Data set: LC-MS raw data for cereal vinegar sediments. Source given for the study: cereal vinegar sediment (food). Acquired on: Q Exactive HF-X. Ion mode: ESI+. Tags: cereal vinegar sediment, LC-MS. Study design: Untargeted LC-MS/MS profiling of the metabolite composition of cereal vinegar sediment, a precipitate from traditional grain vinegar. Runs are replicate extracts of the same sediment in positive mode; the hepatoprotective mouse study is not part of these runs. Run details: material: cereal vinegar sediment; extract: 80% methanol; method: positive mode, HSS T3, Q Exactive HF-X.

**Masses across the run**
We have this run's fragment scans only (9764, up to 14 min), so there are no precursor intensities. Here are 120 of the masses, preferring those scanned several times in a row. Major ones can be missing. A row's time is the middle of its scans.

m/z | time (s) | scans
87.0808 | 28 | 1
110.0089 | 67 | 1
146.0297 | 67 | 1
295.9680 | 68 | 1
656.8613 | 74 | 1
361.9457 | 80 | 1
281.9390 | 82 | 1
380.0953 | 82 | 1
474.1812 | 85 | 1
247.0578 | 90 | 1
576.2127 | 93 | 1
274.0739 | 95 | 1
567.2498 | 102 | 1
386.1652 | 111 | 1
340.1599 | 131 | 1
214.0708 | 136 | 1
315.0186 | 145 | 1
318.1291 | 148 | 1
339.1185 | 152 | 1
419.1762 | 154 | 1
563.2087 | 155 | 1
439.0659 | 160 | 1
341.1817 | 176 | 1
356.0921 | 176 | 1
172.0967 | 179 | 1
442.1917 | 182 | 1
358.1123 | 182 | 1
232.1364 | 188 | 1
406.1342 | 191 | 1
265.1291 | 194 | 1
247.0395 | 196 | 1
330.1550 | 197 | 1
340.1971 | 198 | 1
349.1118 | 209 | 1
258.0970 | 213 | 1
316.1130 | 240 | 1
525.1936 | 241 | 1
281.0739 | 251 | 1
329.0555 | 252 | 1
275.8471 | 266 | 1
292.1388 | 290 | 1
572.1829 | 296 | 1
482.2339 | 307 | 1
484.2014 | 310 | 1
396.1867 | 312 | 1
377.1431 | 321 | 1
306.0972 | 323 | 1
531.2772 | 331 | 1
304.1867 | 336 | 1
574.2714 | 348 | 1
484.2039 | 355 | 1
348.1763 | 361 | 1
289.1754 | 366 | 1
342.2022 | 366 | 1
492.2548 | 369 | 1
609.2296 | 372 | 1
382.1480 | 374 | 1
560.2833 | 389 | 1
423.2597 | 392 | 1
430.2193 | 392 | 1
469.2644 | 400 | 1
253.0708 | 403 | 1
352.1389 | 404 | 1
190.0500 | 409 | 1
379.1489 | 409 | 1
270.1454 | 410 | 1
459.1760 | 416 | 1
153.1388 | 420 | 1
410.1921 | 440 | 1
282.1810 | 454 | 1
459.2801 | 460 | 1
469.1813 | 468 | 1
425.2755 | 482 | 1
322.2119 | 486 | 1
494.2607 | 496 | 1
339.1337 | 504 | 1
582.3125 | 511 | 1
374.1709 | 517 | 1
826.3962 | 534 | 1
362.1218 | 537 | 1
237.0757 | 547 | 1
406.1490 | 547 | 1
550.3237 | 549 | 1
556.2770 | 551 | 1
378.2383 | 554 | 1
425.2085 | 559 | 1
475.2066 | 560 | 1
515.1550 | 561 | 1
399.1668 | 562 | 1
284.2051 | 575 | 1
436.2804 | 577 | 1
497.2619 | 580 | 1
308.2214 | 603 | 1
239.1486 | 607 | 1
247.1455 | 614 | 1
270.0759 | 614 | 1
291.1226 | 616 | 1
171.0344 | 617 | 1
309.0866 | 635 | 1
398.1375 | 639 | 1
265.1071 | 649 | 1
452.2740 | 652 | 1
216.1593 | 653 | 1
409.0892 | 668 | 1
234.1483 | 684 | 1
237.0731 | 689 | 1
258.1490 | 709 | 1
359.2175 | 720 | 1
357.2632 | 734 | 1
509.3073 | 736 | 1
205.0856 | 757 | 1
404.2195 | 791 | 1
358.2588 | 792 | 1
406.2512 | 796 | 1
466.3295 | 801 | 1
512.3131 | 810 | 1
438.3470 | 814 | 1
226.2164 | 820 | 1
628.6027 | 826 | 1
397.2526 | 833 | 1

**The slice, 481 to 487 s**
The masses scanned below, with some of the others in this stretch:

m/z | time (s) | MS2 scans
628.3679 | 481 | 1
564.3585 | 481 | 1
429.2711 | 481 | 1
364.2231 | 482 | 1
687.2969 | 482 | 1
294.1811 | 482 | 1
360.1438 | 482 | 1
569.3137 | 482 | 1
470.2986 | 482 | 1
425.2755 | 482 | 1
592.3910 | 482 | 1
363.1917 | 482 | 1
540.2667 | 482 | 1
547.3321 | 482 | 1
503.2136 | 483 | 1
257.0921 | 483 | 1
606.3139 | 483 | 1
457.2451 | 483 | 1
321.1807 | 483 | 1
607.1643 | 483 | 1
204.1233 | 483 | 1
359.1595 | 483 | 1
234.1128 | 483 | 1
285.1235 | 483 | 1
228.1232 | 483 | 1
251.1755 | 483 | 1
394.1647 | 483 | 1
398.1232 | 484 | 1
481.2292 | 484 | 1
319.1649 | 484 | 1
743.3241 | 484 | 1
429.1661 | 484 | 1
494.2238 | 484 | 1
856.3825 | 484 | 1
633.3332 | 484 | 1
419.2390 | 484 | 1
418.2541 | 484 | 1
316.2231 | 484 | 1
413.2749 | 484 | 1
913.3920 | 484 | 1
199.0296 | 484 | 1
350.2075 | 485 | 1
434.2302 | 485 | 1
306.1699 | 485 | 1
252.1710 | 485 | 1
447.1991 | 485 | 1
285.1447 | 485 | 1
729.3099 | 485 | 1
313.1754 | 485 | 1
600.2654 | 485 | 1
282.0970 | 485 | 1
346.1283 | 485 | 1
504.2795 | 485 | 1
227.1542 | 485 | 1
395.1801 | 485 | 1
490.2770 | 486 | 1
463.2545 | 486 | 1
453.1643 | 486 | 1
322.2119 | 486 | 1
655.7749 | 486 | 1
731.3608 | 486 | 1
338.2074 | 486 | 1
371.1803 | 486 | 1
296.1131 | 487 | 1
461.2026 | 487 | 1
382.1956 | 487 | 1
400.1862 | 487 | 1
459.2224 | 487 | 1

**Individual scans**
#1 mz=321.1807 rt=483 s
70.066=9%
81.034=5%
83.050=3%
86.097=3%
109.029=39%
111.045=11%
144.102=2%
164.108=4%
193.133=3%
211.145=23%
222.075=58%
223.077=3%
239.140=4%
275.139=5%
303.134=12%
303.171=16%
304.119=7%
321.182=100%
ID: Ion C17H25N2O4+, likely [M+H]+ of C17H24N2O4; structure open. Estimated probability 0.72.
Fragment ions:
70.066 = C4H8N+
81.034 = C5H5O+
83.050 = C5H7O+
86.097 = C5H12N+
109.029 = C6H5O2+
111.045 = C6H7O2+
144.102 = C7H14NO2+
164.108 = C10H14NO+
211.145 = C11H19N2O2+
239.140 = C12H19N2O3+ loss of C5H6O
275.139 = C15H19N2O3+ loss of C2H6O
303.171 = C17H23N2O3+ loss of H2O
321.182 = C17H25N2O4+ precursor

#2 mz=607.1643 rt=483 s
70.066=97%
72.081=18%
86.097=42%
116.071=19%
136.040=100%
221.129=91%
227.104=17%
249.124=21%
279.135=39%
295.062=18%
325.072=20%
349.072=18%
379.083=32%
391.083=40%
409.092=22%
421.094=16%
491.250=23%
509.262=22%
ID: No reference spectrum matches. No confident formula. Small ions: 116.071 C5H10NO2+, 86.097 C5H12N+, 72.081 C4H10N+, 70.066 C4H8N+. Commonly read as 86.097 (leucine or isoleucine immonium), 70.066 (proline immonium), though other structures fit.

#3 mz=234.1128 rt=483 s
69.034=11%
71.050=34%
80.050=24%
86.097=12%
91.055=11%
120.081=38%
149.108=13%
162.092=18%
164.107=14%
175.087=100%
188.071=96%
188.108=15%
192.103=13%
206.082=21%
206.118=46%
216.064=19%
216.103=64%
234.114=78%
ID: Ion C13H16NO3+, likely [M+H]+ of C13H15NO3; structure open. Estimated probability 0.85.
Fragment ions:
69.034 = C4H5O+
71.050 = C4H7O+
80.050 = C5H6N+
86.097 = C5H12N+
91.055 = C7H7+
120.081 = C8H10N+
162.092 = C10H12NO+ loss of C3H4O2
164.107 = C10H14NO+ loss of C3H2O2
188.071 = C11H10NO2+ loss of C2H6O
188.108 = C12H14NO+ loss of CH2O2
192.103 = C11H14NO2+ loss of C2H2O
206.082 = C11H12NO3+ loss of C2H4
206.118 = C12H16NO2+ loss of CO
216.103 = C13H14NO2+ loss of H2O
234.114 = C13H16NO3+ precursor

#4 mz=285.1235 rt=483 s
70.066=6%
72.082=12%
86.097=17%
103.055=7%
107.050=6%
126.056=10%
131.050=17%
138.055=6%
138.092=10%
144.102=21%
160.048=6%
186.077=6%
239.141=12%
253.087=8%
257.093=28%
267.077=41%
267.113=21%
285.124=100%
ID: Ion formula C16H17N2O3+; adduct and structure open. May be an in-source fragment.

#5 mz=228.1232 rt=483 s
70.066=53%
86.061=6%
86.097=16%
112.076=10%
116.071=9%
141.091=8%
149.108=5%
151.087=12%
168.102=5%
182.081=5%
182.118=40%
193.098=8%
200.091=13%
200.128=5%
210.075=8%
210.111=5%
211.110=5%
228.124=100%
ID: Ion C11H18NO4+, likely [M+H]+ of C11H17NO4; structure open. Estimated probability 0.86.
Fragment ions:
70.066 = C4H8N+
86.061 = C4H8NO+
86.097 = C5H12N+
112.076 = C6H10NO+
116.071 = C5H10NO2+
141.091 = C8H13O2+ loss of C3H5NO2
168.102 = C9H14NO2+ loss of C2H4O2
182.081 = C9H12NO3+ loss of C2H6O
182.118 = C10H16NO2+ loss of CH2O2
200.128 = C10H18NO3+ loss of CO
228.124 = C11H18NO4+ precursor

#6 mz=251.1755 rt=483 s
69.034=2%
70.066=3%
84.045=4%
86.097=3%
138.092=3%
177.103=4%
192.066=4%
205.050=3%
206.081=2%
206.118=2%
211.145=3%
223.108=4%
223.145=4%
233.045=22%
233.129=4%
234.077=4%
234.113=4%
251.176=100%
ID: Best ion formula, uncertain: C14H23N2O2+. A better scan would help confirm this.

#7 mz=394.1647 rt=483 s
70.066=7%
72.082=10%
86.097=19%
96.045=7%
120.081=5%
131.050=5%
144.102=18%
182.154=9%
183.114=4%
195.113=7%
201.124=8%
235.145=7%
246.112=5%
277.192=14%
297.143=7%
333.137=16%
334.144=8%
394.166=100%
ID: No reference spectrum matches. No confident formula. Small ions: 144.102 C7H14NO2+, 120.081 C8H10N+, 96.045 C5H6NO+, 86.097 C5H12N+, 72.082 C4H10N+, 70.066 C4H8N+. Commonly read as 120.081 (phenylalanine immonium), 86.097 (leucine or isoleucine immonium), 70.066 (proline immonium), though other structures fit.

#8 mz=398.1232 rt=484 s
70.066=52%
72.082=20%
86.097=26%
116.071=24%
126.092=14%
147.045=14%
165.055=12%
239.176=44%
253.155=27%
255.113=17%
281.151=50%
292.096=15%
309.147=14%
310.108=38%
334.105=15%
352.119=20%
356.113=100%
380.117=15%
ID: Best ion formula, uncertain: C21H20NO7+. Estimated probability 0.72.
Fragment ions:
70.066 = C4H8N+
72.082 = C4H10N+
86.097 = C5H12N+
116.071 = C5H10NO2+
126.092 = C7H12NO+
147.045 = C9H7O2+
165.055 = C9H9O3+
292.096 = C15H16O6+•
310.108 = C18H16NO4+ loss of C3H4O3
334.105 = C17H18O7+•
352.119 = C20H18NO5+ loss of CH2O2
356.113 = C19H18NO6+ loss of C2H2O

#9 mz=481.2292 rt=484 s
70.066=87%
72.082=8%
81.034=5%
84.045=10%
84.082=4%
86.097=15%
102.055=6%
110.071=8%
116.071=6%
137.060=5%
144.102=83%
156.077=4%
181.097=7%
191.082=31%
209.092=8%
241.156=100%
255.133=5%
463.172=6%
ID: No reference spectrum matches. No confident formula. Small ions: 144.102 C7H14NO2+, 116.071 C5H10NO2+, 110.071 C5H8N3+, 102.055 C4H8NO2+, 86.097 C5H12N+, 84.045 C4H6NO+, 81.034 C5H5O+, 72.082 C4H10N+, 70.066 C4H8N+. Commonly read as 86.097 (leucine or isoleucine immonium), 70.066 (proline immonium), though other structures fit.

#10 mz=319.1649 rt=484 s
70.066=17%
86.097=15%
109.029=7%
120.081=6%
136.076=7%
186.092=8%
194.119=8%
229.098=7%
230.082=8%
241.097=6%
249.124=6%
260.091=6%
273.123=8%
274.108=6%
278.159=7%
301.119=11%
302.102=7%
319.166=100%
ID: Ion C17H23N2O4+, likely [M+H]+ of C17H22N2O4; structure open. Estimated probability 0.83.
Fragment ions:
70.066 = C4H8N+
86.097 = C5H12N+
109.029 = C6H5O2+
120.081 = C8H10N+
136.076 = C8H10NO+
186.092 = C12H12NO+
194.119 = C11H16NO2+
229.098 = C13H13N2O2+ loss of C4H10O2
230.082 = C13H12NO3+ loss of C4H11NO
249.124 = C13H17N2O3+ loss of C4H6O
319.166 = C17H23N2O4+ precursor

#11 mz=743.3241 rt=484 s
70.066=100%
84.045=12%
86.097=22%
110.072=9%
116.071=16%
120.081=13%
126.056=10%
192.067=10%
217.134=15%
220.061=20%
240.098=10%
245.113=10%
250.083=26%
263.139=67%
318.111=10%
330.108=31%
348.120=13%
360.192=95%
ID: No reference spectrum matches. No confident formula. Small ions: 126.056 C6H8NO2+, 120.081 C8H10N+, 116.071 C5H10NO2+, 110.072 C5H8N3+, 86.097 C5H12N+, 84.045 C4H6NO+, 70.066 C4H8N+. Commonly read as 86.097 (leucine or isoleucine immonium), 70.066 (proline immonium), though other structures fit.

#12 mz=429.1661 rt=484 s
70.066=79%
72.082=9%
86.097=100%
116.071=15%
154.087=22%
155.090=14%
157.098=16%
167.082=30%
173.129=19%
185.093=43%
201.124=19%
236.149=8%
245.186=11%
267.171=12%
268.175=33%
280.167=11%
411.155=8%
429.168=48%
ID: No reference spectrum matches. No confident formula. Small ions: 173.129 C8H17N2O2+, 167.082 C8H11N2O2+, 157.098 C7H13N2O2+, 154.087 C8H12NO2+, 116.071 C5H10NO2+, 86.097 C5H12N+, 72.082 C4H10N+, 70.066 C4H8N+. Commonly read as 86.097 (leucine or isoleucine immonium), 70.066 (proline immonium), though other structures fit.

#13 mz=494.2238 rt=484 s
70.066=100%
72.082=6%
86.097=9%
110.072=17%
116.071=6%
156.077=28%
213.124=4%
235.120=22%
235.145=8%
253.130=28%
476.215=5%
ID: Best ion formula, uncertain: C22H32N5O8+. Estimated probability 0.56.
Fragment ions:
70.066 = C4H8N+
72.082 = C4H10N+
86.097 = C5H12N+
110.072 = C5H8N3+
116.071 = C5H10NO2+
156.077 = C6H10N3O2+
213.124 = C10H17N2O3+
235.145 = C13H19N2O2+
476.215 = C22H30N5O7+ loss of H2O

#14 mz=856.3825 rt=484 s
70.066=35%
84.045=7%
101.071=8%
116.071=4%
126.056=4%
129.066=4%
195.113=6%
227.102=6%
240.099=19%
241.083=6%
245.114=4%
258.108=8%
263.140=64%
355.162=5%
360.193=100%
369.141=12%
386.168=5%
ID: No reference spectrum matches. No confident formula. Small ions: 101.071 C4H9N2O+, 84.045 C4H6NO+, 70.066 C4H8N+. Commonly read as 70.066 (proline immonium), though other structures fit.

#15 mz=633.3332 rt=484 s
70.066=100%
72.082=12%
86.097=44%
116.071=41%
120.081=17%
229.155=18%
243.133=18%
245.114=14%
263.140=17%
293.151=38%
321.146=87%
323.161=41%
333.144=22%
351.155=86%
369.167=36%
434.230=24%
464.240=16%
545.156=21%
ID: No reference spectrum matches. No confident formula. Small ions: 120.081 C8H10N+, 116.071 C5H10NO2+, 86.097 C5H12N+, 72.082 C4H10N+, 70.066 C4H8N+. Commonly read as 120.081 (phenylalanine immonium), 86.097 (leucine or isoleucine immonium), 70.066 (proline immonium), though other structures fit.

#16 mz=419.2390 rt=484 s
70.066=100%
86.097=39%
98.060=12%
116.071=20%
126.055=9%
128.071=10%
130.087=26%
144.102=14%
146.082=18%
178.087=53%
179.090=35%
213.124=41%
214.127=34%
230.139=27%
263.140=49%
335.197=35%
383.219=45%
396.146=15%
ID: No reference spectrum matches. No confident formula. Precursor loses 2 H2O to 383.219. Small ions: 146.082 C6H12NO3+, 144.102 C7H14NO2+, 130.087 C6H12NO2+, 128.071 C6H10NO2+, 126.055 C6H8NO2+, 116.071 C5H10NO2+, 98.060 C5H8NO+, 86.097 C5H12N+, 70.066 C4H8N+. Commonly read as 86.097 (leucine or isoleucine immonium), 70.066 (proline immonium), though other structures fit.

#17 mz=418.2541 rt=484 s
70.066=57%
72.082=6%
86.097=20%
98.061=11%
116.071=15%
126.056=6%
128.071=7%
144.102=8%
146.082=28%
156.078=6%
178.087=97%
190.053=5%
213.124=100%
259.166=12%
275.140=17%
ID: Best ion formula, uncertain: C19H36N3O7+. Another ion of the same compound would help confirm this. Estimated probability 0.73.
Fragment ions:
70.066 = C4H8N+
72.082 = C4H10N+
86.097 = C5H12N+
98.061 = C5H8NO+
116.071 = C5H10NO2+
126.056 = C6H8NO2+
128.071 = C6H10NO2+
144.102 = C7H14NO2+
146.082 = C6H12NO3+
156.078 = C6H10N3O2+
178.087 = C10H12NO2+
213.124 = C10H17N2O3+
259.166 = C12H23N2O4+

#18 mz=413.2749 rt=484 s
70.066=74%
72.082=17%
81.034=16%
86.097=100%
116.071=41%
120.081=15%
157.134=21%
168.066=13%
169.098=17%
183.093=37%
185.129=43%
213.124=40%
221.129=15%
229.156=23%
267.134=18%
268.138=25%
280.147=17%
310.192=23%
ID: Ion C20H37N4O5+, likely [M+H]+ of C20H36N4O5; structure open. Estimated probability 0.75.
Fragment ions:
70.066 = C4H8N+
72.082 = C4H10N+
81.034 = C5H5O+
86.097 = C5H12N+
116.071 = C5H10NO2+
120.081 = C8H10N+
157.134 = C8H17N2O+
168.066 = C8H10NO3+
169.098 = C8H13N2O2+
183.093 = C12H11N2+
185.129 = C9H17N2O2+
213.124 = C10H17N2O3+
221.129 = C12H17N2O2+
229.156 = C11H21N2O3+
310.192 = C19H24N3O+

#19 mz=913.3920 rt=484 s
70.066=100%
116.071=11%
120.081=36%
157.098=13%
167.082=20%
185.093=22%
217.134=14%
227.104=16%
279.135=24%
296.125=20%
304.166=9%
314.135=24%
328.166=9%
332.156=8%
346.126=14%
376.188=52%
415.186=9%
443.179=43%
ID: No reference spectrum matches. No confident formula. Small ions: 167.082 C8H11N2O2+, 157.098 C7H13N2O2+, 120.081 C8H10N+, 116.071 C5H10NO2+, 70.066 C4H8N+. Commonly read as 120.081 (phenylalanine immonium), 70.066 (proline immonium), though other structures fit.

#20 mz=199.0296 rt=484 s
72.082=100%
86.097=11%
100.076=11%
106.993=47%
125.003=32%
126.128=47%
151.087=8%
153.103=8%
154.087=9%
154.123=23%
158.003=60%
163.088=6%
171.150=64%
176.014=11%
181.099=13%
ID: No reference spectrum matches. No confident formula.

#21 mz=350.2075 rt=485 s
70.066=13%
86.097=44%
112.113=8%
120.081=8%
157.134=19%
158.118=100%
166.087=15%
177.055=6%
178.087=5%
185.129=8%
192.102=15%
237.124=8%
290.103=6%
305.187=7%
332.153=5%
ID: [M+H]+ of C18H27N3O4; a weak lead is Ile-Ala-Phe, CCC(C)C(N)C(=O)NC(C)C(=O)NC(Cc1ccccc1)C(=O)O or something close to it. Estimated probability 0.50.
Fragment ions:
70.066 = C4H8N+
86.097 = C5H12N+
112.113 = C7H14N+
120.081 = C8H10N+
157.134 = C8H17N2O+
158.118 = C8H16NO2+
166.087 = C9H12NO2+
177.055 = C10H9O3+
178.087 = C10H12NO2+
185.129 = C9H17N2O2+
192.102 = C11H14NO2+
237.124 = C12H17N2O3+
305.187 = C17H25N2O3+ loss of CH3NO

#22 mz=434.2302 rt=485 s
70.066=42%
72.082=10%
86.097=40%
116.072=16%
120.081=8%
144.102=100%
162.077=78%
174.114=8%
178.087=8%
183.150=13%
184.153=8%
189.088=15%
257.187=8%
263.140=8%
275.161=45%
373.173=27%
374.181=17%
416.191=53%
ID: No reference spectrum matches. No confident formula. Small ions: 174.114 C8H16NO3+, 162.077 C6H12NO4+, 144.102 C7H14NO2+, 120.081 C8H10N+, 116.072 C5H10NO2+, 86.097 C5H12N+, 72.082 C4H10N+, 70.066 C4H8N+. Commonly read as 86.097 (leucine or isoleucine immonium), 70.066 (proline immonium), though other structures fit.

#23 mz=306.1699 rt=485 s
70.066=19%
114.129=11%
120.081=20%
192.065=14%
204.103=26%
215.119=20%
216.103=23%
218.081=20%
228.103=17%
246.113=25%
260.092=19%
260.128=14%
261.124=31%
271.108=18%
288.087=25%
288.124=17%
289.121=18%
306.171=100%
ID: Best ion formula, uncertain: C17H24NO4+. Estimated probability 0.74.
Ranked candidates for C17H23NO4 [M+H]+:
Lunacridine, COc1c(CC(O)C(C)C)c(=O)n(C)c2c(OC)cccc12: 0.20
CCOC(=O)C=C1NC(C)(C)Cc2cc(OC)c(OC)cc21: 0.05
none of these: 0.75
Fragment ions:
70.066 = C4H8N+
114.129 = C7H16N+
120.081 = C8H10N+
204.103 = C12H14NO2+
216.103 = C13H14NO2+ loss of C4H10O2
218.081 = C12H12NO3+ loss of C5H12O
228.103 = C14H14NO2+
246.113 = C14H16NO3+ loss of C3H8O
306.171 = C17H24NO4+ precursor

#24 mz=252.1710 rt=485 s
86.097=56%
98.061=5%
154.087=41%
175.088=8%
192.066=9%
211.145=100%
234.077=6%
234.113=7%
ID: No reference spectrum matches. Tentative formulas, best first: C13H22N3O2+, score 0.75. Assuming C13H22N3O2+: fragments: 211.145 C11H19N2O2+, 175.088 C10H11N2O+, 154.087 C8H12NO2+, 98.061 C5H8NO+, 86.097 C5H12N+.

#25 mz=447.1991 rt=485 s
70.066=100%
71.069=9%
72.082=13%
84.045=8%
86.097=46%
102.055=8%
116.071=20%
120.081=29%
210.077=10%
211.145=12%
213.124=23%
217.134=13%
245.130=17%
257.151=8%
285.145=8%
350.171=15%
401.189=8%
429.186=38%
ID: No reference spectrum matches. No confident formula. Small ions: 120.081 C8H10N+, 116.071 C5H10NO2+, 102.055 C4H8NO2+, 86.097 C5H12N+, 84.045 C4H6NO+, 72.082 C4H10N+, 70.066 C4H8N+. Commonly read as 120.081 (phenylalanine immonium), 86.097 (leucine or isoleucine immonium), 70.066 (proline immonium), though other structures fit.

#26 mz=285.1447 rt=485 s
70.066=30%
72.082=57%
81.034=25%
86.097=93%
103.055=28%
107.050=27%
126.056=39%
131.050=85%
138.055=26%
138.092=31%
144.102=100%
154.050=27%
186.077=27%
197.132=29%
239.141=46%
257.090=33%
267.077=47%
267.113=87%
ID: Ion C13H21N2O5+, likely [M+H]+ of C13H20N2O5; structure open. Estimated probability 0.80. Class: Carboxylic acids and derivatives.
Fragment ions:
70.066 = C4H8N+
72.082 = C4H10N+
81.034 = C5H5O+
86.097 = C5H12N+
103.055 = C8H7+
107.050 = C7H7O+
126.056 = C6H8NO2+
131.050 = C9H7O+
138.055 = C7H8NO2+
138.092 = C8H12NO+
144.102 = C7H14NO2+
154.050 = C7H8NO3+
186.077 = C8H12NO4+ loss of C5H9NO

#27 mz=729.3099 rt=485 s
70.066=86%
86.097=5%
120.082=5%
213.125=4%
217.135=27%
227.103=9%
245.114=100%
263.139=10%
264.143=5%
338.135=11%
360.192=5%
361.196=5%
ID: Best ion formula, uncertain: C34H45N6O12+. Estimated probability 0.77.
Fragment ions:
70.066 = C4H8N+
86.097 = C5H12N+
120.082 = C8H10N+
213.125 = C10H17N2O3+
217.135 = C13H17N2O+
245.114 = C10H17N2O5+
263.139 = C14H19N2O3+
338.135 = C15H20N3O6+

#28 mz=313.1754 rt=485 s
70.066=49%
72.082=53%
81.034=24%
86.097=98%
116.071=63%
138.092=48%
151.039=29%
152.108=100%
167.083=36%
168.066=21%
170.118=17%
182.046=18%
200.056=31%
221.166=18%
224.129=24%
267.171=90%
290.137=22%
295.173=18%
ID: Ion C15H25N2O5+, likely [M+H]+ of C15H24N2O5; structure open. Estimated probability 0.84.
Fragment ions:
70.066 = C4H8N+
72.082 = C4H10N+
81.034 = C5H5O+
86.097 = C5H12N+
116.071 = C5H10NO2+
138.092 = C8H12NO+
151.039 = C8H7O3+
152.108 = C9H14NO+
167.083 = C8H11N2O2+
168.066 = C8H10NO3+
170.118 = C9H16NO2+
182.046 = C8H8NO4+
200.056 = C8H10NO5+
221.166 = C13H21N2O+ loss of C2H4O4
224.129 = C12H18NO3+ loss of C3H7NO2
267.171 = C14H23N2O3+ loss of CH2O2

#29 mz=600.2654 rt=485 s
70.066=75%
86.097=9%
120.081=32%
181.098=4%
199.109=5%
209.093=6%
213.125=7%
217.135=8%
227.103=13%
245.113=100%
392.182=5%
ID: Ion C29H38N5O9+, likely [M+H]+ of C29H37N5O9; structure open. Estimated probability 0.90.
Ranked candidates for C29H37N5O9 [M+H]+:
O=C(O)CCC(NC(=O)C1CCCN1C(=O)C(Cc1ccccc1)NC(=O)C1CCCN1C(=O)C1CCC(=O)N1)C(=O)O (in silico): 0.15
none of these: 0.85
Fragment ions:
70.066 = C4H8N+
86.097 = C5H12N+
120.081 = C8H10N+
181.098 = C9H13N2O2+
199.109 = C9H15N2O3+
209.093 = C10H13N2O3+
213.125 = C10H17N2O3+
217.135 = C13H17N2O+
227.103 = C10H15N2O4+
245.113 = C10H17N2O5+
392.182 = C19H26N3O6+

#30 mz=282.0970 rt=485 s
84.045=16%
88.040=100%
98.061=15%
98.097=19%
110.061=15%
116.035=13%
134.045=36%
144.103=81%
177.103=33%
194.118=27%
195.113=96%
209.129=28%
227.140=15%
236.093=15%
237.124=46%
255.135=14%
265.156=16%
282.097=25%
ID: Ion C13H16NO6+, likely [M+H]+ of C13H15NO6; structure open.

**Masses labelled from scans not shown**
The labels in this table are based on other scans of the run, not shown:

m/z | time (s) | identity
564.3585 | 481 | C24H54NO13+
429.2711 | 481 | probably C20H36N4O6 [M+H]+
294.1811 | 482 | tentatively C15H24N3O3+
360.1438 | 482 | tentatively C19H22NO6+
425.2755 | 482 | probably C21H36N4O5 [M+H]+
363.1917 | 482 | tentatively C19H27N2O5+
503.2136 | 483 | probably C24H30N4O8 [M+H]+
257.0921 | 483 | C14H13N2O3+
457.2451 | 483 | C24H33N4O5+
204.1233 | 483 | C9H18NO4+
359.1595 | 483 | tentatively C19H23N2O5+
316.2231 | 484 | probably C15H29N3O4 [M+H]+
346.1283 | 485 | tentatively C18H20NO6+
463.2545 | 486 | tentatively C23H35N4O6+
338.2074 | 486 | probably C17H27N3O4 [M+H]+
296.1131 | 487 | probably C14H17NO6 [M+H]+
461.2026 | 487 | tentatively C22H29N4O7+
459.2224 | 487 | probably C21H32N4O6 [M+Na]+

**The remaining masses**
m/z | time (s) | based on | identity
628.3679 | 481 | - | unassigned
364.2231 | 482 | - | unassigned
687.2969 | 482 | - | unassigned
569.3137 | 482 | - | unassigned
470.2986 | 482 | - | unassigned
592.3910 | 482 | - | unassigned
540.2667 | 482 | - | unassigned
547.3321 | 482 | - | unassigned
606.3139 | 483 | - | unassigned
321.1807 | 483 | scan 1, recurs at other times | probably C17H24N2O4 [M+H]+ (perhaps background, or a peak's tail)
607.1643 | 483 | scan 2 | unassigned
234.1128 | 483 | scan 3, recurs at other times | probably C13H15NO3 [M+H]+ (perhaps background, or a peak's tail)
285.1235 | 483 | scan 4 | probably C16H17N2O3+
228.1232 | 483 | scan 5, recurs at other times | probably C11H17NO4 [M+H]+ (perhaps background, or a peak's tail)
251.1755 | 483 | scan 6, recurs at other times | tentatively C14H23N2O2+ (perhaps background, or a peak's tail)
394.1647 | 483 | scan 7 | unassigned
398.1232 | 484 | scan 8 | tentatively C21H20NO7+
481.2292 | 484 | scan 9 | unassigned
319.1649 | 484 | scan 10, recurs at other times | probably C17H22N2O4 [M+H]+ (perhaps background, or a peak's tail)
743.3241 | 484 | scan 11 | unassigned
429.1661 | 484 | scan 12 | unassigned
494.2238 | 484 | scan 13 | tentatively C22H32N5O8+
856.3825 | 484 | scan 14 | unassigned
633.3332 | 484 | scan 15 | unassigned
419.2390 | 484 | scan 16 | unassigned
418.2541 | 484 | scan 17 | tentatively C19H36N3O7+
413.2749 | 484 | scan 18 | probably C20H36N4O5 [M+H]+
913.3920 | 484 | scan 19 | unassigned
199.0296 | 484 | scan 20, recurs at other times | unassigned (perhaps background, or a peak's tail)
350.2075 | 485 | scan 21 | tentatively Ile-Ala-Phe or an isomer, C18H27N3O4 [M+H]+
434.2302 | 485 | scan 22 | unassigned
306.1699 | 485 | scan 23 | tentatively C17H24NO4+
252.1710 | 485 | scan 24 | unassigned
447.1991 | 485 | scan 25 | unassigned
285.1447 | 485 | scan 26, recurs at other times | probably C13H20N2O5 [M+H]+ (perhaps background, or a peak's tail)
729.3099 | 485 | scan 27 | tentatively C34H45N6O12+
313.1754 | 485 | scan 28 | probably C15H24N2O5 [M+H]+
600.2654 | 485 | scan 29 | probably C29H37N5O9 [M+H]+
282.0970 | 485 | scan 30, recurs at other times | probably C13H15NO6 [M+H]+ (perhaps background, or a peak's tail)
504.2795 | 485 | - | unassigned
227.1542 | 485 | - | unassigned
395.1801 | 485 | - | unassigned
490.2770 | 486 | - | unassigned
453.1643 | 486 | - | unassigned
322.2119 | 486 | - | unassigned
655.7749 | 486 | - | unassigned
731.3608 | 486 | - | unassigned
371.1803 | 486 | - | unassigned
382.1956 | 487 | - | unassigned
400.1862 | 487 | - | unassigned